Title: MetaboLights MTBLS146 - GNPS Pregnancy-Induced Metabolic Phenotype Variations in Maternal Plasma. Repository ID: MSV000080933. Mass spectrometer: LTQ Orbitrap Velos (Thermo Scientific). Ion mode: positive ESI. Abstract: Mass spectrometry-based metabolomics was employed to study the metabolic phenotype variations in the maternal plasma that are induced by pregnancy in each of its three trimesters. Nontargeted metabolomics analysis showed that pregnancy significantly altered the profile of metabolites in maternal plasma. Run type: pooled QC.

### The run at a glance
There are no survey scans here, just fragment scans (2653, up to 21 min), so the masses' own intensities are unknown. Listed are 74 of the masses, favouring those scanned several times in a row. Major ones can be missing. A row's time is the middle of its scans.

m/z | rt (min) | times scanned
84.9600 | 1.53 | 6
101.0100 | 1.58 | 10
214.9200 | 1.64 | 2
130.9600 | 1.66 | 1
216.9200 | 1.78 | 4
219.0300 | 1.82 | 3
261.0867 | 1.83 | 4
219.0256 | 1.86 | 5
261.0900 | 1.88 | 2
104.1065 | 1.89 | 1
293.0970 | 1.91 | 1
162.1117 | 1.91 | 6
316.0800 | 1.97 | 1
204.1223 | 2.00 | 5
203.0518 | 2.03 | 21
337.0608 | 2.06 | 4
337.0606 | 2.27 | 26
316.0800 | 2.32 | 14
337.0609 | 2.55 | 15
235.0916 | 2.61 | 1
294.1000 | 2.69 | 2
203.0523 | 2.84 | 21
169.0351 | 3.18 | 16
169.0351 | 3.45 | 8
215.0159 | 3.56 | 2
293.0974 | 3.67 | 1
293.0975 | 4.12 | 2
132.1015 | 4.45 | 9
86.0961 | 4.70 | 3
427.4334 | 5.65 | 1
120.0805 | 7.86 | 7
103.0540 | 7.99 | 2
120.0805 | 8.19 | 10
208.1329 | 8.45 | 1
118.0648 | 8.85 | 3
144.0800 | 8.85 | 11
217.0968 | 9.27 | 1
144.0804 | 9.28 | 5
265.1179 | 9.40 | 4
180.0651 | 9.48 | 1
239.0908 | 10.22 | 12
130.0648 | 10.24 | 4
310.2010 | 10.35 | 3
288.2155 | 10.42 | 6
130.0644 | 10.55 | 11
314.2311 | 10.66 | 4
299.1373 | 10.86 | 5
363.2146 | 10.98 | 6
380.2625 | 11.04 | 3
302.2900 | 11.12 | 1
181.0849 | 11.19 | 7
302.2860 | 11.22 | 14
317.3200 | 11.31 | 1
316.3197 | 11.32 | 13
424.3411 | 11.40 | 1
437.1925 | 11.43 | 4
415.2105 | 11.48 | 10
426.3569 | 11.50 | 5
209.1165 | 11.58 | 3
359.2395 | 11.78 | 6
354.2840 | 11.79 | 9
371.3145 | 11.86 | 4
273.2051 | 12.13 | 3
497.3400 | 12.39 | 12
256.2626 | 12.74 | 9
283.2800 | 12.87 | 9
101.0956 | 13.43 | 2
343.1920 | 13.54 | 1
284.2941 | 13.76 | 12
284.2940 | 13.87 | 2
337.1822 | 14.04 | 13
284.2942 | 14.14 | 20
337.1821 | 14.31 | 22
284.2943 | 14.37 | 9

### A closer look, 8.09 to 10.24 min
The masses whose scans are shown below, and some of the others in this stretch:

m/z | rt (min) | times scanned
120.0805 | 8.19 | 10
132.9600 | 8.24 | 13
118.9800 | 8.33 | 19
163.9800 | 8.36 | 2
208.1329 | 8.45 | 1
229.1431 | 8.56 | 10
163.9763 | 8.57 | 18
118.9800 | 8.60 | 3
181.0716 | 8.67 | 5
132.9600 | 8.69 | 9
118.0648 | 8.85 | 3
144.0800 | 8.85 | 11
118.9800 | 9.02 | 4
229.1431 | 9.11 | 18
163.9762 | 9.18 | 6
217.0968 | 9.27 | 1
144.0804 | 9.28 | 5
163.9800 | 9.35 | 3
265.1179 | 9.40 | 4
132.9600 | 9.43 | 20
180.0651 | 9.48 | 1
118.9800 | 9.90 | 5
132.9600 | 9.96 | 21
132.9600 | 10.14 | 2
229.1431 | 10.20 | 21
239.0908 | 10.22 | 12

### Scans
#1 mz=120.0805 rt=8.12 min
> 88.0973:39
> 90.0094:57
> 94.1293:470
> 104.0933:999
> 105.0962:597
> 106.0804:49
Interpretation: Ion formula probably C8H10N+. This scan alone may not settle the call. Much of the strong signal is not assigned to this ion.

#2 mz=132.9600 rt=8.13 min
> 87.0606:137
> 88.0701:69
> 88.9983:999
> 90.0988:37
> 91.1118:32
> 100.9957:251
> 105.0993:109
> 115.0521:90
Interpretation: Reads as inorganic or metal-containing ion. This scan alone may not settle the call. (p = 0.78)

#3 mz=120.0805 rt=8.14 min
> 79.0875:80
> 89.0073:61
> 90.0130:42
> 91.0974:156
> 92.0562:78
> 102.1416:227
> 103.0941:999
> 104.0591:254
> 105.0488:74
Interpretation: Ion formula probably C8H10N+. This scan alone may not settle the call. Much of the strong signal is not assigned to this ion.

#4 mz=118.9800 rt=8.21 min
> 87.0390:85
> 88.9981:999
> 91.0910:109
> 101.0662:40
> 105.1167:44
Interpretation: Reads as inorganic or metal-containing ion. This scan alone may not settle the call. (p = 0.78)

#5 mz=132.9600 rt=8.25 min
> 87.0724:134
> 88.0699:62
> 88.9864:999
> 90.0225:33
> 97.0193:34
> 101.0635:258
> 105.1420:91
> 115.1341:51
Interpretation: Reads as inorganic or metal-containing ion. This scan alone may not settle the call. (p = 0.78)

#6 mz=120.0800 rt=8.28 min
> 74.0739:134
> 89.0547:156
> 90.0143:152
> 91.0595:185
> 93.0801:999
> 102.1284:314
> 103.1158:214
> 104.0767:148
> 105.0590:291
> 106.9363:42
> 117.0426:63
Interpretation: Ion formula probably C8H10N+. This scan alone may not settle the call. Much of the strong signal is not assigned to this ion.

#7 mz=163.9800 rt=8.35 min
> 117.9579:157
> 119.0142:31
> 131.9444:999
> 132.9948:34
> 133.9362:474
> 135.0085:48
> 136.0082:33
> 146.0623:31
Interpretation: Reads as inorganic or metal-containing ion. This scan alone may not settle the call. (p = 0.78)

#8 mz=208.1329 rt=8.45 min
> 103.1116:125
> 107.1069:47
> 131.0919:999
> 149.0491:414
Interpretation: Ion formula probably C12H18NO2+. This scan alone may not settle the call. Much of the strong signal is not assigned to this ion.

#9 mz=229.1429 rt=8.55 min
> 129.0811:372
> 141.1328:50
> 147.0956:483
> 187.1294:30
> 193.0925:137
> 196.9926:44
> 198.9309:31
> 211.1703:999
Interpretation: Ion formula C12H21O4+; adduct and structure open. This scan alone may not settle the call. Much of the strong signal is not assigned to this ion.

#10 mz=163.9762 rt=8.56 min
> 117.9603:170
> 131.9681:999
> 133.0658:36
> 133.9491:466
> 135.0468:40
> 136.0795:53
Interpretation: Reads as inorganic or metal-containing ion. This scan alone may not settle the call. (p = 0.71)

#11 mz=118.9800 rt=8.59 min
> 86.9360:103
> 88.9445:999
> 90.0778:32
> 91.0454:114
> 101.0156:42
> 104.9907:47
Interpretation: Reads as inorganic or metal-containing ion. This scan alone may not settle the call. (p = 0.78)

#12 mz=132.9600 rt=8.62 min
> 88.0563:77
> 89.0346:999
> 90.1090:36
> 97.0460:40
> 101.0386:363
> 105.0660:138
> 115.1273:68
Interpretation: Reads as inorganic or metal-containing ion. This scan alone may not settle the call. (p = 0.78)

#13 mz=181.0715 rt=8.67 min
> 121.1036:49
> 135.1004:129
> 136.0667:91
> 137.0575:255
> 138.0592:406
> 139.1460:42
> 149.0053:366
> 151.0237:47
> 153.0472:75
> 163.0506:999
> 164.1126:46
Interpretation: Ion formula probably C7H9N4O2+. This scan alone may not settle the call. Much of the strong signal is not assigned to this ion.

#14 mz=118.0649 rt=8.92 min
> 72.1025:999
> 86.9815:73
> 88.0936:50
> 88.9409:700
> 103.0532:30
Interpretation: Ion formula probably C8H8N+. This scan alone may not settle the call. Much of the strong signal is not assigned to this ion.

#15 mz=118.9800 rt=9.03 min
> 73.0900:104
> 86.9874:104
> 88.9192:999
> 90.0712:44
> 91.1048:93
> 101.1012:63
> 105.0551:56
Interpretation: Reads as inorganic or metal-containing ion. (p = 0.80)

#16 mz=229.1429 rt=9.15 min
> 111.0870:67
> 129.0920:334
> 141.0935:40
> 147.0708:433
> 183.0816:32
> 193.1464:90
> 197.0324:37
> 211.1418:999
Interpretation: Ion formula probably C12H21O4+. This scan alone may not settle the call. Much of the strong signal is not assigned to this ion.

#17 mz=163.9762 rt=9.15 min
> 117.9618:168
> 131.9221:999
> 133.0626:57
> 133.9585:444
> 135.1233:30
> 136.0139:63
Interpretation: Reads as inorganic or metal-containing ion. This scan alone may not settle the call. (p = 0.78)

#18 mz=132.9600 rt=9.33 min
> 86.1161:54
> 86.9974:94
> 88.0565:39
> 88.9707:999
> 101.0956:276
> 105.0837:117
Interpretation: Reads as inorganic or metal-containing ion. This scan alone may not settle the call. (p = 0.78)

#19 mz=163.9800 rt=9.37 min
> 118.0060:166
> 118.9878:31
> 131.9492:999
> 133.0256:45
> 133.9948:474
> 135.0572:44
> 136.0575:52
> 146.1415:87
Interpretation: Probably not a sample metabolite as such: iron adduct ion, FeC6H6NO+. This scan alone may not settle the call. (p = 0.89)

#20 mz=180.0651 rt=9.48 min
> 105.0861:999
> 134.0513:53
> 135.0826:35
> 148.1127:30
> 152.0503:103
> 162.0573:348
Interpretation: Ion formula C9H10NO3+; adduct and structure open. This scan alone may not settle the call. Much of the strong signal is not assigned to this ion.

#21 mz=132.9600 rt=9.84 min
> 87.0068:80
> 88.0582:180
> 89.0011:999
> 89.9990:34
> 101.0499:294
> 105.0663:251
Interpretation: Reads as inorganic or metal-containing ion. This scan alone may not settle the call. (p = 0.78)

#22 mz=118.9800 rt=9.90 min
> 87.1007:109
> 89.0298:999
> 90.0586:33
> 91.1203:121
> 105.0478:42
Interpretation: Reads as inorganic or metal-containing ion. This scan alone may not settle the call. (p = 0.78)

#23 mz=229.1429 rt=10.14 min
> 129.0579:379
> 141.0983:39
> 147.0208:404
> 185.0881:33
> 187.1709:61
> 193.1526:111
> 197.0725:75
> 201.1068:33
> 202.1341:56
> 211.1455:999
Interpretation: Ion formula probably C12H21O4+. This scan alone may not settle the call. Much of the strong signal is not assigned to this ion.

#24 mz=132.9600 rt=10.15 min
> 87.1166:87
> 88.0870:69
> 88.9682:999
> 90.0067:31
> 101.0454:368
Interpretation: Reads as inorganic or metal-containing ion. This scan alone may not settle the call. (p = 0.78)

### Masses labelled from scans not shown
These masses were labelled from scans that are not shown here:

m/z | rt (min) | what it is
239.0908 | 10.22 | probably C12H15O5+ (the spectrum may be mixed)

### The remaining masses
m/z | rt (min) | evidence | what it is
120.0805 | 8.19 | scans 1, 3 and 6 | tentatively C8H10N+ (the spectrum may be mixed)
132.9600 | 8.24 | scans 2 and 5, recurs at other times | probably an inorganic or metal-containing ion (perhaps background, or a peak's tail)
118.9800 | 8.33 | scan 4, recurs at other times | probably an inorganic or metal-containing ion (perhaps background, or a peak's tail)
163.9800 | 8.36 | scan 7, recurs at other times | probably an inorganic or metal-containing ion (perhaps background, or a peak's tail)
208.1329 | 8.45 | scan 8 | tentatively C12H18NO2+ (the spectrum may be mixed)
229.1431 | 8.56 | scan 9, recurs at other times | probably C12H21O4+ (the spectrum may be mixed) (perhaps background, or a peak's tail)
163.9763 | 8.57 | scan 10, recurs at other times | probably an inorganic or metal-containing ion (perhaps background, or a peak's tail)
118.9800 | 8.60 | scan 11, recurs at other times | probably an inorganic or metal-containing ion (perhaps background, or a peak's tail)
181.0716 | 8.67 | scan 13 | tentatively C7H9N4O2+ (the spectrum may be mixed)
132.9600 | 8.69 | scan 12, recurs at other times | probably an inorganic or metal-containing ion (perhaps background, or a peak's tail)
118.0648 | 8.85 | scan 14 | tentatively C8H8N+ (the spectrum may be mixed)
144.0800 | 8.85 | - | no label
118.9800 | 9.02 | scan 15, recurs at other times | probably an inorganic or metal-containing ion (perhaps background, or a peak's tail)
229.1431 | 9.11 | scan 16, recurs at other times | tentatively C12H21O4+ (the spectrum may be mixed) (perhaps background, or a peak's tail)
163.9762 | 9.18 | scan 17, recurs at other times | probably an inorganic or metal-containing ion (perhaps background, or a peak's tail)
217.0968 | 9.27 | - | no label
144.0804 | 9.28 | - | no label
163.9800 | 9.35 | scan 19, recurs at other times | probably an iron adduct ion (perhaps background, or a peak's tail)
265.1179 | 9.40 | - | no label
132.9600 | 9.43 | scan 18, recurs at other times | probably an inorganic or metal-containing ion (perhaps background, or a peak's tail)
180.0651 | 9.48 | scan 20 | probably C9H10NO3+ (the spectrum may be mixed)
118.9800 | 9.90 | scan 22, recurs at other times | probably an inorganic or metal-containing ion (perhaps background, or a peak's tail)
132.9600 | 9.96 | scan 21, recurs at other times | probably an inorganic or metal-containing ion (perhaps background, or a peak's tail)
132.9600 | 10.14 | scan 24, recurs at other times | probably an inorganic or metal-containing ion (perhaps background, or a peak's tail)
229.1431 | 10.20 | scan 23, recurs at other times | tentatively C12H21O4+ (the spectrum may be mixed) (perhaps background, or a peak's tail)